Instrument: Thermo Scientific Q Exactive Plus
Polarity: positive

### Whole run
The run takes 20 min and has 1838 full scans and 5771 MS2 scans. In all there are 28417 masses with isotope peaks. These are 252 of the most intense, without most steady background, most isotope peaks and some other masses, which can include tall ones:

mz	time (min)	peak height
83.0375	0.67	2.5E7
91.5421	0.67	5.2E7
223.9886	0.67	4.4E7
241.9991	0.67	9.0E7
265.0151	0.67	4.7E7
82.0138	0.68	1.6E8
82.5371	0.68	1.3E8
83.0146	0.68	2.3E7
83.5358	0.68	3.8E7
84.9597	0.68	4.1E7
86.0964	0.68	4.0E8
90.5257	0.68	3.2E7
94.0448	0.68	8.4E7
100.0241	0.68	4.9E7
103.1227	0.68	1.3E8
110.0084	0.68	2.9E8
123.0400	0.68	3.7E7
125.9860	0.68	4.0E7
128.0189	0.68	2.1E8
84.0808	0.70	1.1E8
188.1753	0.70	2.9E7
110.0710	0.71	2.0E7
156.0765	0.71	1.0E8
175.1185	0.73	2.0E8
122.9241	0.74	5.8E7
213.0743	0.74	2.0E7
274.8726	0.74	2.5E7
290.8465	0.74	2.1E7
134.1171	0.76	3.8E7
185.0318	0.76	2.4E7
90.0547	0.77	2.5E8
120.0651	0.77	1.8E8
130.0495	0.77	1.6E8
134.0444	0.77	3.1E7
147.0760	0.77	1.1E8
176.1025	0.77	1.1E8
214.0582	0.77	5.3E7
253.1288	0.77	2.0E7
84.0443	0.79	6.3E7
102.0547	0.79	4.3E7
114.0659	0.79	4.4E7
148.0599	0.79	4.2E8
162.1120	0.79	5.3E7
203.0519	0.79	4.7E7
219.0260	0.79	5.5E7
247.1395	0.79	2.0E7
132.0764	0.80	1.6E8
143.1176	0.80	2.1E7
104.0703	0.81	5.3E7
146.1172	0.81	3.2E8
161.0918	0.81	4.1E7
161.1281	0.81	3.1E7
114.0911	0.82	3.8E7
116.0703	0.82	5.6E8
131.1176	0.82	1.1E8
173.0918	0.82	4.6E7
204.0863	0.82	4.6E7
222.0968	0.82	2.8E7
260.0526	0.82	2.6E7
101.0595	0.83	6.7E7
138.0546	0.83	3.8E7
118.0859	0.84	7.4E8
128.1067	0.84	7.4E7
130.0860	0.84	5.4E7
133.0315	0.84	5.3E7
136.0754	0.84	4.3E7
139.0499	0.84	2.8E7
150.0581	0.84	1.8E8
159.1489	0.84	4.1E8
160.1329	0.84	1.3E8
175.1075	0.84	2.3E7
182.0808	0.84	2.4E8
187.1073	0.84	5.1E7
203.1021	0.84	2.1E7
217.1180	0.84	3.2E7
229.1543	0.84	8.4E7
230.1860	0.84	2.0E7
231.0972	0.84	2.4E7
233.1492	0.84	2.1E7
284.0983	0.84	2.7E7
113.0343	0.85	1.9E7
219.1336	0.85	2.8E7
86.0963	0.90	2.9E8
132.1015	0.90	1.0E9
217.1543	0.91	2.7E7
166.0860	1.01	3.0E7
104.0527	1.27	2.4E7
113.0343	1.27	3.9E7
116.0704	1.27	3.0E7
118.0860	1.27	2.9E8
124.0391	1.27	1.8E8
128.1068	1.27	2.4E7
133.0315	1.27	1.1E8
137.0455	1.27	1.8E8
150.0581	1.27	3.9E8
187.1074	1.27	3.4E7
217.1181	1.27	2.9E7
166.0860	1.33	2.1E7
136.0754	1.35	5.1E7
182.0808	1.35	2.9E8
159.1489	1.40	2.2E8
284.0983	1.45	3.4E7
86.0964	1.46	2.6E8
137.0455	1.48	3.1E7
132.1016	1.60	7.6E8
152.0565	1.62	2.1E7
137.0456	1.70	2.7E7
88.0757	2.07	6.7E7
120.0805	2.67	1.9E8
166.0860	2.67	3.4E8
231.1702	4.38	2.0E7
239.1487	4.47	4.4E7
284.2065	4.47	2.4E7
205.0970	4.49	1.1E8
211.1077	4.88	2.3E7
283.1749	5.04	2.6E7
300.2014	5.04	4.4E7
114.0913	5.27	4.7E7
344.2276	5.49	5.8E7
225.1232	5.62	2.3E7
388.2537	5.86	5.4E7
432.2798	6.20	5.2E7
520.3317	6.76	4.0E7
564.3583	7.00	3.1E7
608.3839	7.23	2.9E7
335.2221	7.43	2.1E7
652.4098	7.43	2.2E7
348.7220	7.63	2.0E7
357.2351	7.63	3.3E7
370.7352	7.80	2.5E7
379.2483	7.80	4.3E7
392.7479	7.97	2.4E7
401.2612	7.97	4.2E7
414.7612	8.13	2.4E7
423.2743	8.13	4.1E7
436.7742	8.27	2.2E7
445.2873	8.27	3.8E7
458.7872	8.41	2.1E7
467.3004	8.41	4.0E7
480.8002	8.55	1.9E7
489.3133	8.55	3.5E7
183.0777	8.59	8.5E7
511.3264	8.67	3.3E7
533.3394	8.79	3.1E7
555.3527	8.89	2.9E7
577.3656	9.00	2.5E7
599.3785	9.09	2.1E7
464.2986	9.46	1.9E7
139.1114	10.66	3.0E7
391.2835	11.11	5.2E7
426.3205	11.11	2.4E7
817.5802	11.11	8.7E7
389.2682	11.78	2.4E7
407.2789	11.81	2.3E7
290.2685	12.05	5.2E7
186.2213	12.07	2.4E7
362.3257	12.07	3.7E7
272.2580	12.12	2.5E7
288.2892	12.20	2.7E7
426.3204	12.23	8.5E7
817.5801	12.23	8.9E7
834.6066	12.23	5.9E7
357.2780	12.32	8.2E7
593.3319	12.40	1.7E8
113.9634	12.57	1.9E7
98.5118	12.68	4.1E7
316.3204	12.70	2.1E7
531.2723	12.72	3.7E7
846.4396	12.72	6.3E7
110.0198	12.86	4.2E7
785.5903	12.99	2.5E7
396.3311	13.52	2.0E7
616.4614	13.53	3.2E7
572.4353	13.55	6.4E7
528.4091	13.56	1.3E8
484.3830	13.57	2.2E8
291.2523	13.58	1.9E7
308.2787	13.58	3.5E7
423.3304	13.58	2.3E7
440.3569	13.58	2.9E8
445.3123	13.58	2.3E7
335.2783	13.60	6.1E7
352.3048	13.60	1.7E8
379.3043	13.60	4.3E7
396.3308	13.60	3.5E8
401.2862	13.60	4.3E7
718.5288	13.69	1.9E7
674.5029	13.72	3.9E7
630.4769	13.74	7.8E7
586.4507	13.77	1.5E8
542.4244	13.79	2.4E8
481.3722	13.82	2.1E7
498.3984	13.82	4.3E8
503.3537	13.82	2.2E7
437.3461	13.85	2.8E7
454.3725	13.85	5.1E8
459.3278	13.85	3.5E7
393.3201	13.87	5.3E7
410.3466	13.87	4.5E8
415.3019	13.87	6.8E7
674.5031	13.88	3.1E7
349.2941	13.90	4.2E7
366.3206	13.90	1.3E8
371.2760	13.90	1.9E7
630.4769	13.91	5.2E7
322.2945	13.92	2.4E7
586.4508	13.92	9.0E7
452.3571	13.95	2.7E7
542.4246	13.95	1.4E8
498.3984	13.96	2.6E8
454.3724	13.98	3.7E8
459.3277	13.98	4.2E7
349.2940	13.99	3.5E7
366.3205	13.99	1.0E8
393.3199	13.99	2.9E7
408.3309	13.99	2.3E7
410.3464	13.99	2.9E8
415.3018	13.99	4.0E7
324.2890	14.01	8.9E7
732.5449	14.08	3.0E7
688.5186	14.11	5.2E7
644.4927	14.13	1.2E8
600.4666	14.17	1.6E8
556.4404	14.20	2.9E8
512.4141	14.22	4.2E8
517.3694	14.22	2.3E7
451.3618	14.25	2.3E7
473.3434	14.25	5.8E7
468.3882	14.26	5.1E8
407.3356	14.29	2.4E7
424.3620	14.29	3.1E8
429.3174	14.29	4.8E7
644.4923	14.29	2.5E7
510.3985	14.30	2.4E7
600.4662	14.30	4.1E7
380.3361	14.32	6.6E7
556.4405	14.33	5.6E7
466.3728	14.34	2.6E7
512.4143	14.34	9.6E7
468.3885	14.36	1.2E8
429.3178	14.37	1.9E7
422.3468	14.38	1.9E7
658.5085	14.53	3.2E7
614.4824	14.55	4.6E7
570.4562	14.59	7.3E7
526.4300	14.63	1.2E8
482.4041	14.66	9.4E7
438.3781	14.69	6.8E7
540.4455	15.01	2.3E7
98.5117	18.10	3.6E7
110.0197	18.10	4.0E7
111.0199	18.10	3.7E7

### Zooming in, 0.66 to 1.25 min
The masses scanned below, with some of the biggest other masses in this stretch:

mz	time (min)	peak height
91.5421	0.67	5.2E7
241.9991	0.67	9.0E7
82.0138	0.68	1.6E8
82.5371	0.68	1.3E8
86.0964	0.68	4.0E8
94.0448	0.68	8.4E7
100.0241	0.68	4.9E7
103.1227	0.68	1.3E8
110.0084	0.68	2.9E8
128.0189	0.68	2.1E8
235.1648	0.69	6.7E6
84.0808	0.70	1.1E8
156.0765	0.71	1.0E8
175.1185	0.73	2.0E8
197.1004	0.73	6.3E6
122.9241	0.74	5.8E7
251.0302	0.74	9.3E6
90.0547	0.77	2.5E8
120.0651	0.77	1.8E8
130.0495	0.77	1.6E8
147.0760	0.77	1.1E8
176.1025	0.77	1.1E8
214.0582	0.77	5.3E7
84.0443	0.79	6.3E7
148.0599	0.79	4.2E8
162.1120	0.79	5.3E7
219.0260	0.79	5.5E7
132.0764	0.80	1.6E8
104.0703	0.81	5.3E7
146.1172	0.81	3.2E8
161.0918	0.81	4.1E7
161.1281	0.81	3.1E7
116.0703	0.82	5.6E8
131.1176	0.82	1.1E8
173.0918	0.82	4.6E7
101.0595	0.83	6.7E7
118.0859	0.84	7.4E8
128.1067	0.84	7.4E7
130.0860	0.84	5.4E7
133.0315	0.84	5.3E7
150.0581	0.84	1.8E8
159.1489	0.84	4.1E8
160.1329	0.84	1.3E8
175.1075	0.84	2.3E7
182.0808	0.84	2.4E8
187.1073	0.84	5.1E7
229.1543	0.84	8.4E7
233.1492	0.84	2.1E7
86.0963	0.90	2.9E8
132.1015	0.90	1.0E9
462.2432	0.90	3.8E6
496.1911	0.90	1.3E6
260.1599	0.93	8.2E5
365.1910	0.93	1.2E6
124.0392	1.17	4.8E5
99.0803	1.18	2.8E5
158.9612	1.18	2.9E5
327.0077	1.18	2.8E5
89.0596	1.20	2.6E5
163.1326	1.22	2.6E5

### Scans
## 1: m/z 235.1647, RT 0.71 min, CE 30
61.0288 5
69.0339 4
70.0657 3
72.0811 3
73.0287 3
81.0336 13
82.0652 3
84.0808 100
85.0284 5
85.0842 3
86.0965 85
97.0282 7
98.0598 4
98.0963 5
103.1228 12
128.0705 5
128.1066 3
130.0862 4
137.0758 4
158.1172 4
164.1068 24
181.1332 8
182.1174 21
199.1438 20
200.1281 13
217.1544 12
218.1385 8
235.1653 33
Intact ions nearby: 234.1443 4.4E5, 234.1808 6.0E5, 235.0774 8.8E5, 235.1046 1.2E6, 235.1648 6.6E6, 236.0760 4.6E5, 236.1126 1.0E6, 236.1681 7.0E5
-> C10H23N2O4+; most likely C10H22N2O4 as [M+H]+. No structure assigned.
Peak assignments:
61.0288: C2H5O2+ (loss of C8H18N2O2)
81.0336: C5H5O+
84.0808: C5H10N+ (loss of C5H13NO4)
85.0284: C4H5O2+
86.0965: C5H12N+ (loss of C5H11NO4)
97.0282: C5H5O2+
98.0598: C5H8NO+
98.0963: C6H12N+ (loss of C4H11NO4)
103.1228: C5H15N2+ (loss of C5H8O4)
128.0705: C6H10NO2+
130.0862: C6H12NO2+ (loss of C4H11NO2)
164.1068: C10H14NO+
181.1332: C10H17N2O+ (loss of 3 H2O)
182.1174: C10H16NO2+ (loss of 2 H2O + NH3)
199.1438: C10H19N2O2+ (loss of 2 H2O)
200.1281: C10H18NO3+ (loss of H2O + NH3)
217.1544: C10H21N2O3+ (loss of H2O)
218.1385: C10H20NO4+ (loss of NH3)
235.1653: precursor
Structure candidates for C10H22N2O4 [M+H]+, most likely first:
1-(5-aminopentylamino)-3,4,5-trihydroxypentan-2-one, NCCCCCNCC(=O)C(O)C(O)CO: 39%
NCCCCCNCC1OC(O)C(O)C1O (in silico): 3%
something else: 58%

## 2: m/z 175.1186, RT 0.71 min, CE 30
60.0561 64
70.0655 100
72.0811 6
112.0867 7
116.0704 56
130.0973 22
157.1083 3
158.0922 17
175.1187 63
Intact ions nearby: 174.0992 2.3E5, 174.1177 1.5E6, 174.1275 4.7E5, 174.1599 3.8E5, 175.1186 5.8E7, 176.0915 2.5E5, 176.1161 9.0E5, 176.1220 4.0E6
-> Putatively Arginine (C6H14N4O2, [M+H]+): C(CCNC(=N)N)C(N)C(=O)O.
Peak assignments:
70.0655: C4H8N+ (loss of C2H7N3O2)
72.0811: C4H10N+ (loss of C2H5N3O2)
112.0867: C5H10N3+ (loss of CH5NO2)
116.0704: C5H10NO2+ (*CCCC(N)C(=O)O)
130.0973: C5H12N3O+ (loss of CH3NO)
157.1083: C6H13N4O+ (loss of H2O)
158.0922: C6H12N3O2+ (loss of NH3)
175.1187: precursor

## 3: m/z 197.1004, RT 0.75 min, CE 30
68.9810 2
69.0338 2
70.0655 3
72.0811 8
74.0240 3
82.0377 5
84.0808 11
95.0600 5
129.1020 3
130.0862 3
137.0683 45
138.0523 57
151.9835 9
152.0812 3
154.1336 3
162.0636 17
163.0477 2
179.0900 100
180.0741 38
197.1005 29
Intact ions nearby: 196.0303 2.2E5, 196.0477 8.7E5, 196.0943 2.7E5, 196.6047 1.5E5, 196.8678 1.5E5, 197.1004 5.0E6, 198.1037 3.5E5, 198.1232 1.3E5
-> Comes out with scan 2, and together they fit one molecule, C6H14N4O2, as [M+H]+ there and [M+Na]+ here. C6H14N4O2, seen as [M+Na]+. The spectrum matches Arginine, N=C(N)NCCCC(N)C(=O)O (MSI level 2).
Peak assignments:
137.0683: C5H10N2NaO+ (loss of CH4N2O)
138.0523: C5H9NNaO2+ (loss of CH5N3)
179.0900: C6H12N4NaO+ (loss of H2O)
180.0741: C6H11N3NaO2+ (loss of NH3)
197.1005: precursor

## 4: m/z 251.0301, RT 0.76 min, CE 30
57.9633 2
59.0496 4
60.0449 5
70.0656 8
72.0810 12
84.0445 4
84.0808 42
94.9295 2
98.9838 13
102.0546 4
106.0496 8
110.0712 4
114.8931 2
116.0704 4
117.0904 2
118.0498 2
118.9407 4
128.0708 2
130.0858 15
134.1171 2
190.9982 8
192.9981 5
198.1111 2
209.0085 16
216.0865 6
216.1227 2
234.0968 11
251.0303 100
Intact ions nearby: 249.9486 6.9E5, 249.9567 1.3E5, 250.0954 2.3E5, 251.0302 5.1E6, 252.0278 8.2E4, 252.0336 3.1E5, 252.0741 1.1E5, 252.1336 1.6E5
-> Low-mass fragments fit 59.0496 C3H7O+.

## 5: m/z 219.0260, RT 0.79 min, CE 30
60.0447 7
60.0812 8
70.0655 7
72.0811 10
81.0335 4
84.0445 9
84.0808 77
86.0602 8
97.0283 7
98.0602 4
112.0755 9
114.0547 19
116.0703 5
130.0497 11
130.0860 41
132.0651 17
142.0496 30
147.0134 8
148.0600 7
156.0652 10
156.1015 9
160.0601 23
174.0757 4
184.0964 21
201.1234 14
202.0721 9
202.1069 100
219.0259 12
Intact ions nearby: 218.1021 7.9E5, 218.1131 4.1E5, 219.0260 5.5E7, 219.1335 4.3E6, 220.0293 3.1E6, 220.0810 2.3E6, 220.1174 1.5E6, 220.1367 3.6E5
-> Low-mass fragments fit 142.0496 C6H8NO3+, 130.0497 C5H8NO3+, 114.0547 C5H8NO2+, 97.0283 C5H5O2+, 86.0602 C4H8NO+, 84.0445 C4H6NO+, 60.0447 C2H6NO+.

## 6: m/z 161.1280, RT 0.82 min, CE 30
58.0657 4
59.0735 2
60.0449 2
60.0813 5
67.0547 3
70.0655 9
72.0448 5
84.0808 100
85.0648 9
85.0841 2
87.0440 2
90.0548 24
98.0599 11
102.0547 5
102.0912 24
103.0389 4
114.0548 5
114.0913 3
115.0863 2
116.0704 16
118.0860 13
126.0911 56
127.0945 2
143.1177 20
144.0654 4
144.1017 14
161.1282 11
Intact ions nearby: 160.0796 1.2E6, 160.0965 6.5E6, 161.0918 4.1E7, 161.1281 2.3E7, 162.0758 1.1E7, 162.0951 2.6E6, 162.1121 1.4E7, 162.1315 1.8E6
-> The ion is C7H17N2O2+.
Peak assignments:
60.0813: C3H10N+ (loss of C4H7NO2)
70.0655: C4H8N+ (loss of C3H9NO2)
72.0448: C3H6NO+ (loss of C4H11NO)
84.0808: C5H10N+ (loss of C2H7NO2)
85.0648: C5H9O+ (loss of C2H8N2O)
90.0548: C3H8NO2+ (loss of C4H9N)
98.0599: C5H8NO+
102.0547: C4H8NO2+ (loss of C3H9N)
102.0912: C5H12NO+ (loss of C2H5NO)
116.0704: C5H10NO2+ (loss of C2H7N)
118.0860: C5H12NO2+ (loss of C2H5N)
126.0911: C7H12NO+ (loss of H2O + NH3)
143.1177: C7H15N2O+ (loss of H2O)
144.1017: C7H14NO2+ (loss of NH3)
161.1282: precursor

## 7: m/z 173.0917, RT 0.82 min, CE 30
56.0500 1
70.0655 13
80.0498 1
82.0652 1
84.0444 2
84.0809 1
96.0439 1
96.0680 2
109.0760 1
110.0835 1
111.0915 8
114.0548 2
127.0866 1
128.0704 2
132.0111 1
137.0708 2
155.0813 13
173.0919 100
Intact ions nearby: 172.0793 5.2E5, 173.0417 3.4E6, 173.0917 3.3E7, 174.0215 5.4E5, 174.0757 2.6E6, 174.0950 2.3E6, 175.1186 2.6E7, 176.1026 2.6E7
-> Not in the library, but it fragments like Pyroglutamylglycine (O=C(O)CNC(=O)C1CCC(=O)N1) offset by -13.9793 = +H2 -O. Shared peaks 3, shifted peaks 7. That gives C7H12N2O3 ([M+H]+). The scaffold is a hypothesis.
Peak assignments:
56.0500: C3H6N+ (loss of C4H7NO3)
70.0655: C4H8N+ (loss of C3H5NO3)
82.0652: C5H8N+ (loss of C2H5NO3)
84.0444: C4H6NO+ (loss of C3H7NO2)
96.0439: C5H6NO+ (loss of C2H7NO2)
109.0760: C6H9N2+ (loss of CH2O2 + H2O)
111.0915: C6H11N2+ (loss of CH2O3)
114.0548: C5H8NO2+ (loss of C2H5NO)
127.0866: C6H11N2O+ (loss of CH2O2)
128.0704: C6H10NO2+ (loss of CH3NO)
155.0813: C7H11N2O2+ (loss of H2O)
173.0919: precursor

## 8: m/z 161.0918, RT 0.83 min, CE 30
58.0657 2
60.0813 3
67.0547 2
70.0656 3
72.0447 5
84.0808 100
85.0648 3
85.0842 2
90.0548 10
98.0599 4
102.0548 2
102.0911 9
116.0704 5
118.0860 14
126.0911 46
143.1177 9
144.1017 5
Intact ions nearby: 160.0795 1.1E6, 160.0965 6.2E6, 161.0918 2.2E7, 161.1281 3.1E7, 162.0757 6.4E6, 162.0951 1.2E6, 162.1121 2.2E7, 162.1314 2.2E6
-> C6H13N2O3+; most likely C6H12N2O3 as [M+H]+. No structure assigned.
Peak assignments:
72.0447: C3H6NO+ (loss of C3H7NO2)
84.0808: C5H10N+ (loss of CH3NO3)
90.0548: C3H8NO2+ (loss of C3H5NO)
98.0599: C5H8NO+ (loss of CH5NO2)
102.0911: C5H12NO+ (loss of CHNO2)
116.0704: C5H10NO2+ (loss of CH3NO)
118.0860: C5H12NO2+ (loss of HNCO)
Structure candidates for C6H12N2O3 [M+H]+, most likely first:
beta-Ala-Ala, CC(NC(=O)CCN)C(=O)O: 17%
alanyl-L-alanine, CC(N)C(=O)NC(C)C(=O)O: 8%
something else: 75%

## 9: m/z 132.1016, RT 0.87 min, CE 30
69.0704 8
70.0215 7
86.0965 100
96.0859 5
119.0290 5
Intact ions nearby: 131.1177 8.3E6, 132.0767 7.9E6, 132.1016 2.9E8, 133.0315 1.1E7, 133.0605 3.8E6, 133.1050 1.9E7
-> The ion is C6H14NO2+. Class: Carboxylic acids and derivatives. May be an in-source fragment.
Peak assignments:
69.0704: C5H9+ (loss of CH5NO2)
86.0965: C5H12N+ (loss of CH2O2)

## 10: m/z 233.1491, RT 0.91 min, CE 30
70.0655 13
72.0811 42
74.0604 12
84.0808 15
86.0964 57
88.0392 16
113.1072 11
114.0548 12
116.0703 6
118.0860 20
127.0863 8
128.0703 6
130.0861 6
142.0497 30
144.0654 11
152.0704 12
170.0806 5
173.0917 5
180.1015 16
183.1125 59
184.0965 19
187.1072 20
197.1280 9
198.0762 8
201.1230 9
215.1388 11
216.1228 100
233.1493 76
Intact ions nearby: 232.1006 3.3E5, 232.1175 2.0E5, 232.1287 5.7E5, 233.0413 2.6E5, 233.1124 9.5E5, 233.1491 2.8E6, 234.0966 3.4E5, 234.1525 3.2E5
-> C10H21N2O4+; most likely C10H20N2O4 as [M+H]+. No structure assigned.
Peak assignments:
70.0655: C4H8N+ (loss of C6H13NO4)
72.0811: C4H10N+ (loss of C6H11NO4)
74.0604: C3H8NO+ (loss of C7H13NO3)
84.0808: C5H10N+ (loss of C5H11NO4)
86.0964: C5H12N+ (loss of C5H9NO4)
88.0392: C3H6NO2+ (loss of C7H15NO2)
113.1072: C6H13N2+ (loss of C4H8O4)
114.0548: C5H8NO2+ (loss of C5H13NO2)
116.0703: C5H10NO2+ (loss of C5H11NO2)
118.0860: C5H12NO2+ (loss of C5H9NO2)
127.0863: C6H11N2O+ (loss of C4H10O3)
128.0703: C6H10NO2+ (loss of C4H11NO2)
130.0861: C6H12NO2+ (loss of C4H9NO2)
144.0654: C6H10NO3+ (loss of C4H11NO)
152.0704: C8H10NO2+
170.0806: C8H12NO3+
173.0917: C7H13N2O3+ (loss of C3H8O)
180.1015: C10H14NO2+ (loss of 2 H2O + NH3)
183.1125: C9H15N2O2+
184.0965: C9H14NO3+
187.1072: C8H15N2O3+ (loss of C2H6O)
197.1280: C10H17N2O2+ (loss of 2 H2O)
201.1230: C9H17N2O3+ (loss of CH4O)
215.1388: C10H19N2O3+ (loss of H2O)
216.1228: C10H18NO4+ (loss of NH3)
233.1493: precursor
Structure candidates for C10H20N2O4 [M+H]+, most likely first:
NCCCCNC(CCCC(=O)O)C(=O)O: 10%
NCCCCCNC(CCC(=O)O)C(=O)O (in silico): 5%
something else: 85%

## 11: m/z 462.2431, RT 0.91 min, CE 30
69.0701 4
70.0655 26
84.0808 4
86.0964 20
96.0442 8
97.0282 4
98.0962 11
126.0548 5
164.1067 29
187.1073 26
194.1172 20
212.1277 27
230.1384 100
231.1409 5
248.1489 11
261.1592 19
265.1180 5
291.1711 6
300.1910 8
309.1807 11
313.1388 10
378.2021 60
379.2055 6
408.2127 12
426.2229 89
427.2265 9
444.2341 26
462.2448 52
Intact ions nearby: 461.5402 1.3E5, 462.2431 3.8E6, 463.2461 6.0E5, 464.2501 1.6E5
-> C20H36N3O9+; most likely C20H35N3O9 as [M+H]+. No structure assigned. Class: Carboxylic acids and derivatives.
Peak assignments:
69.0701: C5H9+
70.0655: C4H8N+
84.0808: C5H10N+
86.0964: C5H12N+
96.0442: C5H6NO+
97.0282: C5H5O2+
98.0962: C6H12N+
126.0548: C6H8NO2+
164.1067: C10H14NO+
187.1073: C8H15N2O3+
194.1172: C11H16NO2+
212.1277: C11H18NO3+
230.1384: C11H20NO4+
248.1489: C11H22NO5+
300.1910: C14H26N3O4+ (loss of C6H10O5)
309.1807: C16H25N2O4+ (loss of C4H11NO5)
313.1388: C14H21N2O6+ (loss of C6H15NO3)
378.2021: C19H28N3O5+
408.2127: C20H30N3O6+ (loss of 3 H2O)
426.2229: C20H32N3O7+ (loss of 2 H2O)
444.2341: C20H34N3O8+ (loss of H2O)
462.2448: precursor
Structure candidates for C20H35N3O9 [M+H]+, most likely first:
CCC(C)C(NCC(=O)C(O)C(O)C(O)CO)C(=O)N1CCCC1C(=O)NC(C)C(=O)O (in silico): 9%
CC(C)CC(NCC(=O)C(O)C(O)C(O)CO)C(=O)N1CCCC1C(=O)NC(C)C(=O)O (in silico): 9%
something else: 82%

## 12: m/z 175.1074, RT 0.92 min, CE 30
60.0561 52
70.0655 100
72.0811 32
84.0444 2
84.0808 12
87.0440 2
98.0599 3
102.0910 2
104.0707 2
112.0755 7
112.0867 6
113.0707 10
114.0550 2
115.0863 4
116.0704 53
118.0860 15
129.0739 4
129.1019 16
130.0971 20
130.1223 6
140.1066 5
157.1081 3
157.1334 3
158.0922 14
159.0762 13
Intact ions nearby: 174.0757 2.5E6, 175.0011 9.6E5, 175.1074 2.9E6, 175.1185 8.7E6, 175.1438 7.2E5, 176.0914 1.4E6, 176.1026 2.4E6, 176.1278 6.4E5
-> C7H15N2O3+; most likely C7H14N2O3 as [M+H]+. No structure assigned. Class: Carboxylic acids and derivatives.
Peak assignments:
70.0655: C4H8N+ (loss of C3H7NO3)
72.0811: C4H10N+ (loss of C3H5NO3)
84.0808: C5H10N+ (loss of C2H5NO3)
112.0755: C6H10NO+ (loss of CH5NO2)
113.0707: C5H9N2O+ (loss of C2H6O2)
115.0863: C5H11N2O+ (loss of C2H4O2)
116.0704: C5H10NO2+ (loss of C2H5NO)
118.0860: C5H12NO2+ (loss of C2H3NO)
129.1019: C6H13N2O+ (loss of CH2O2)
159.0762: C6H11N2O3+ (loss of CH4)
Structure candidates for C7H14N2O3 [M+H]+, most likely first:
Gly-Val, CC(C)C(NC(=O)CN)C(=O)O: 49%
something else: 51%

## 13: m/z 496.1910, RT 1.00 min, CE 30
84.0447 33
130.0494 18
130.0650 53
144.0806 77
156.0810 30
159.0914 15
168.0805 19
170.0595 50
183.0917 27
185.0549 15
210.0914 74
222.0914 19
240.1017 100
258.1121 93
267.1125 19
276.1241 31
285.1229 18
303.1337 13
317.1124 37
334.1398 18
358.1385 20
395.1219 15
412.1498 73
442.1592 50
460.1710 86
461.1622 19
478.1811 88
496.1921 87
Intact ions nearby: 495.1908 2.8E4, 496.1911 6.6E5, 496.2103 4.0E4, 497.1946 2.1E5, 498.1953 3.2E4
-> C22H30N3O10+; most likely C22H29N3O10 as [M+H]+. No structure assigned.
Peak assignments:
84.0447: C4H6NO+
130.0494: C5H8NO3+
130.0650: C9H8N+
144.0806: C10H10N+
156.0810: C11H10N+
159.0914: C10H11N2+
168.0805: C12H10N+
170.0595: C11H8NO+
183.0917: C12H11N2+
185.0549: C7H9N2O4+
210.0914: C14H12NO+
222.0914: C15H12NO+
240.1017: C15H14NO2+
258.1121: C15H16NO3+
267.1125: C16H15N2O2+
285.1229: C16H17N2O3+
303.1337: C16H19N2O4+ (loss of C6H11NO6)
317.1124: C16H17N2O5+ (loss of C6H13NO5)
334.1398: C16H20N3O5+ (loss of C6H10O5)
358.1385: C18H20N3O5+ (loss of C4H10O5)
395.1219: C21H19N2O6+
412.1498: C21H22N3O6+
442.1592: C22H24N3O7+ (loss of 3 H2O)
460.1710: C22H26N3O8+ (loss of 2 H2O)
478.1811: C22H28N3O9+ (loss of H2O)
496.1921: precursor

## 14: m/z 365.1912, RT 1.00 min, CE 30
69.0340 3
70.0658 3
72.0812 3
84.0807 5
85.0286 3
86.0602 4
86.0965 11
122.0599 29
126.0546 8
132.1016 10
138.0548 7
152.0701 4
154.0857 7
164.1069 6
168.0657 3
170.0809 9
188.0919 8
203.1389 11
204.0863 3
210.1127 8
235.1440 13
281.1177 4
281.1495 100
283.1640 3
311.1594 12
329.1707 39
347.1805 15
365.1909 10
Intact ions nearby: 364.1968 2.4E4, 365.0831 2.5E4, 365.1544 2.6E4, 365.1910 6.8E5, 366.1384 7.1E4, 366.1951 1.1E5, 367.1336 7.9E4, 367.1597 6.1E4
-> C15H29N2O8+; most likely C15H28N2O8 as [M+H]+. No structure assigned.
Peak assignments:
84.0807: C5H10N+
86.0602: C4H8NO+
86.0965: C5H12N+
122.0599: C7H8NO+
126.0546: C6H8NO2+
132.1016: C6H14NO2+
138.0548: C7H8NO2+
154.0857: C8H12NO2+
164.1069: C10H14NO+
170.0809: C8H12NO3+ (loss of C7H17NO5)
188.0919: C8H14NO4+ (loss of C7H15NO4)
203.1389: C9H19N2O3+ (loss of C6H10O5)
235.1440: C13H19N2O2+
281.1495: C14H21N2O4+
311.1594: C15H23N2O5+ (loss of 3 H2O)
329.1707: C15H25N2O6+ (loss of 2 H2O)
347.1805: C15H27N2O7+ (loss of H2O)
365.1909: precursor

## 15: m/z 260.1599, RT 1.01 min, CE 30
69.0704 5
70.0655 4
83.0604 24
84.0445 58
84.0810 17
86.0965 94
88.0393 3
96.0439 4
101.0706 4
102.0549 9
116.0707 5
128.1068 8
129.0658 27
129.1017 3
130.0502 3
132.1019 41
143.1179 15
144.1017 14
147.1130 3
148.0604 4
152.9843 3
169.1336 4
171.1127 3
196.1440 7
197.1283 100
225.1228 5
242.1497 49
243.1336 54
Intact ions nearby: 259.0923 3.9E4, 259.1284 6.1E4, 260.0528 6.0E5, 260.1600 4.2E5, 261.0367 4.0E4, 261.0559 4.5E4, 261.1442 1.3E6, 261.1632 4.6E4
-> C11H22N3O4+; most likely C11H21N3O4 as [M+H]+. No structure assigned.
Peak assignments:
69.0704: C5H9+ (loss of C6H13N3O4)
70.0655: C4H8N+ (loss of C7H14N2O4)
83.0604: C4H7N2+ (loss of C7H15NO4)
84.0445: C4H6NO+ (loss of C7H16N2O3)
84.0810: C5H10N+ (loss of C6H12N2O4)
86.0965: C5H12N+ (loss of C6H10N2O4)
101.0706: C4H9N2O+ (loss of C7H13NO3)
102.0549: C4H8NO2+ (loss of C7H14N2O2)
116.0707: C5H10NO2+ (loss of C6H12N2O2)
128.1068: C7H14NO+ (loss of C4H8N2O3)
129.0658: C5H9N2O2+ (loss of C6H13NO2)
132.1019: C6H14NO2+ (loss of C5H8N2O2)
143.1179: C7H15N2O+ (loss of C4H7NO3)
144.1017: C7H14NO2+ (loss of C4H8N2O2)
196.1440: C10H18N3O+ (loss of CH2O2 + H2O)
197.1283: C10H17N2O2+ (loss of CH5NO2)
225.1228: C11H17N2O3+ (loss of H2O + NH3)
242.1497: C11H20N3O3+ (loss of H2O)
243.1336: C11H19N2O4+ (loss of NH3)
Structure candidates for C11H21N3O4 [M+H]+, most likely first:
Gln-Ile, CCC(C)C(NC(=O)C(N)CCC(N)=O)C(=O)O: 10%
Gln-Leu, CC(C)CC(NC(=O)C(N)CCC(N)=O)C(=O)O: 6%
something else: 84%

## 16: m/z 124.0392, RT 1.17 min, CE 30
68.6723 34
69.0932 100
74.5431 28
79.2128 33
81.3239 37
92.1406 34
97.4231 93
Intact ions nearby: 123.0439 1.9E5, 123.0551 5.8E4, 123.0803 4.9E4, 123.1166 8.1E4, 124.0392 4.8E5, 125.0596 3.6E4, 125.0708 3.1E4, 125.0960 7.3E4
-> Tentative composition C6H6NO2+. This scan alone may not settle the call. Much of the strong signal is not assigned to this ion.

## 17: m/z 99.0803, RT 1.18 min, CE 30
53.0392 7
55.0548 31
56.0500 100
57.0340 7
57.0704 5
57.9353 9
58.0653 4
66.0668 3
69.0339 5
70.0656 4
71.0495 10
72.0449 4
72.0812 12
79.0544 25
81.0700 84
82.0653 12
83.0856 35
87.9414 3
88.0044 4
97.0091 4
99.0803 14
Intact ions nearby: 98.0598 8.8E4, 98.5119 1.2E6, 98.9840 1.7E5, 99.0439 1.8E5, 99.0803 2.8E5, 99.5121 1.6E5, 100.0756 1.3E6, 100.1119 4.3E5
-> C6H11O+; most likely C6H10O as [M+H]+. No structure assigned. The spectrum may be mixed.

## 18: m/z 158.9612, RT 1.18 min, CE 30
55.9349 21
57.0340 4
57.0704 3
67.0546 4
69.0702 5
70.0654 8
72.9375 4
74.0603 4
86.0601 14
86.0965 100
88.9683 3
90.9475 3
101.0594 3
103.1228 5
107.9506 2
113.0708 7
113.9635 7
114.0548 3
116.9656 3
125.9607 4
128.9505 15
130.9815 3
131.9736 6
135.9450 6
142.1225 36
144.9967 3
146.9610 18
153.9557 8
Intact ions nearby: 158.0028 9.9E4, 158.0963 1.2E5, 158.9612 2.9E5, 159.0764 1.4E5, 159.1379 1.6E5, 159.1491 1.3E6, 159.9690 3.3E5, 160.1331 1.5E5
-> Reads as iron adduct ion (FeC3H5NO3+). This scan alone may not settle the call. The spectrum may be mixed.

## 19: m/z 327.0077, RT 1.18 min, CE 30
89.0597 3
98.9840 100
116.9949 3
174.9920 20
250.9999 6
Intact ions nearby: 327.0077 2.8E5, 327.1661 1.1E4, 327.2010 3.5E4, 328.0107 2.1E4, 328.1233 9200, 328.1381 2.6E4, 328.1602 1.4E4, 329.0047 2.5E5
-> Tentative composition C9H19Cl3O4P+.

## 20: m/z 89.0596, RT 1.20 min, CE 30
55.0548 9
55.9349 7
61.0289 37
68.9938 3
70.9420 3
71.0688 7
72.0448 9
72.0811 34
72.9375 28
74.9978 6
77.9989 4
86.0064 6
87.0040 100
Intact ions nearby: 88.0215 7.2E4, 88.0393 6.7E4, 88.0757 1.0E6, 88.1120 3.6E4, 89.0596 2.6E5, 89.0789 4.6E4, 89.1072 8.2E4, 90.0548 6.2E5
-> The ion is C4H9O2+. This scan alone may not settle the call. Much of the strong signal is not assigned to this ion.

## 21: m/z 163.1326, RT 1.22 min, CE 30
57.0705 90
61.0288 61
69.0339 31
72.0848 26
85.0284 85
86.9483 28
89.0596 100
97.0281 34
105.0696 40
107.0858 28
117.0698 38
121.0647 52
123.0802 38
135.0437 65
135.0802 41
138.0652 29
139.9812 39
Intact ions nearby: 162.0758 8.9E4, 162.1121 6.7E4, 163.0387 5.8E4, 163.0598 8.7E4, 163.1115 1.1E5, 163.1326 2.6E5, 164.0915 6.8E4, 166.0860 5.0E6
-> C8H19O3+; most likely C8H18O3 as [M+H]+. No structure assigned. The spectrum may be mixed.

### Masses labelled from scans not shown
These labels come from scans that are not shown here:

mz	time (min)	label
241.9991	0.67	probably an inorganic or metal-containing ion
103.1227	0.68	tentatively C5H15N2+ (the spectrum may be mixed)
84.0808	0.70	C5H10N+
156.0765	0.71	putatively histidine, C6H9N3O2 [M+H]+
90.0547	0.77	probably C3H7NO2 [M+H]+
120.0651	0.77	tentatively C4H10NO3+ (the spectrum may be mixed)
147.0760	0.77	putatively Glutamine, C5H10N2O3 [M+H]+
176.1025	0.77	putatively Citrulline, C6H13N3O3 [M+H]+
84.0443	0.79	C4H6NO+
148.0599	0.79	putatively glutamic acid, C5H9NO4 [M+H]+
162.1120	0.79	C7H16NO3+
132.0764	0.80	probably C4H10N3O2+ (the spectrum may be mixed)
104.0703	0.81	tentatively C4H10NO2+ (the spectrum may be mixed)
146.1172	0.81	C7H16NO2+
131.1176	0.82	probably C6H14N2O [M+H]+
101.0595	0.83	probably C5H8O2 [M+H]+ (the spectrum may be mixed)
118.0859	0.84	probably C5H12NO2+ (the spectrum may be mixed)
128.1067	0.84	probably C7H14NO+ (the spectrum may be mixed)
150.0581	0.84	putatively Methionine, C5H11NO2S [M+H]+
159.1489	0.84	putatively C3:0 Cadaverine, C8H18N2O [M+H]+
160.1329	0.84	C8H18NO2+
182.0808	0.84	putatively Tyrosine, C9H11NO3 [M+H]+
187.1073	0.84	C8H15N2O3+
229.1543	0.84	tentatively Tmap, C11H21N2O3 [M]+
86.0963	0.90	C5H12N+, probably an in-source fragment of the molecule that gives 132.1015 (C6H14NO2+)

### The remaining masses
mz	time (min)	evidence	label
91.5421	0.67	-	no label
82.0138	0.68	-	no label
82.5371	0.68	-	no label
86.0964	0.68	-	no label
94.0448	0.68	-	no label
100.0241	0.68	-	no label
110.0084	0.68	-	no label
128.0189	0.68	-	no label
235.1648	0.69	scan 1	probably C10H22N2O4 [M+H]+
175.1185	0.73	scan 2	putatively Arginine, C6H14N4O2 [M+H]+
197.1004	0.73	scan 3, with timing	probably [M+Na]+ of the molecule that gives 175.1185 (putatively Arginine)
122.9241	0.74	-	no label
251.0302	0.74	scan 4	no label
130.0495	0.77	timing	probably [M+H-NH3]+ of the molecule that gives 147.0760 (putatively Glutamine)
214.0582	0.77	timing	probably [M+K]+ of the molecule that gives 176.1025 (putatively Citrulline)
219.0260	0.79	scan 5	no label
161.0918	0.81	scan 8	probably C6H12N2O3 [M+H]+
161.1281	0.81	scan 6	C7H17N2O2+
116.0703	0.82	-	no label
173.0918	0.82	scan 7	probably C7H12N2O3 [M+H]+
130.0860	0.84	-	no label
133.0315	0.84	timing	probably [M+H-NH3]+ of the molecule that gives 150.0581 (putatively Methionine)
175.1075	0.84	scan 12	probably C7H14N2O3 [M+H]+
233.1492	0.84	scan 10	probably C10H20N2O4 [M+H]+
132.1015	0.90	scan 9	C6H14NO2+
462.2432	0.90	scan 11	probably C20H35N3O9 [M+H]+
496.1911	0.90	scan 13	probably C22H29N3O10 [M+H]+
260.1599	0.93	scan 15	probably C11H21N3O4 [M+H]+
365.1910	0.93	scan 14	probably C15H28N2O8 [M+H]+
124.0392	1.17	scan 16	tentatively C6H6NO2+ (the spectrum may be mixed)
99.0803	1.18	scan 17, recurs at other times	probably C6H10O [M+H]+ (the spectrum may be mixed) (perhaps background, or a peak's tail)
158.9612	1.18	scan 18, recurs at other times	probably an iron adduct ion (perhaps background, or a peak's tail)
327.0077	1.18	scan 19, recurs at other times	tentatively C9H19Cl3O4P+ (perhaps background, or a peak's tail)
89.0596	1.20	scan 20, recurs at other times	probably C4H9O2+ (the spectrum may be mixed) (perhaps background, or a peak's tail)
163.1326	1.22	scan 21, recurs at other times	probably C8H18O3 [M+H]+ (the spectrum may be mixed) (perhaps background, or a peak's tail)

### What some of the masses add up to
- At 0.73 min, 2 masses probably come from one molecule, putatively Arginine (C6H14N4O2): 175.1185 [M+H]+ and 197.1004 [M+Na]+.
- At 0.77 min, 2 masses probably come from one molecule, putatively Glutamine (C5H10N2O3): 147.0760 [M+H]+ and 130.0495 [M+H-NH3]+.
- At 0.77 min, 2 masses probably come from one molecule, putatively Citrulline (C6H13N3O3): 176.1025 [M+H]+ and 214.0582 [M+K]+.
- At 0.84 min, 2 masses probably come from one molecule, putatively Methionine (C5H11NO2S): 150.0581 [M+H]+ and 133.0315 [M+H-NH3]+.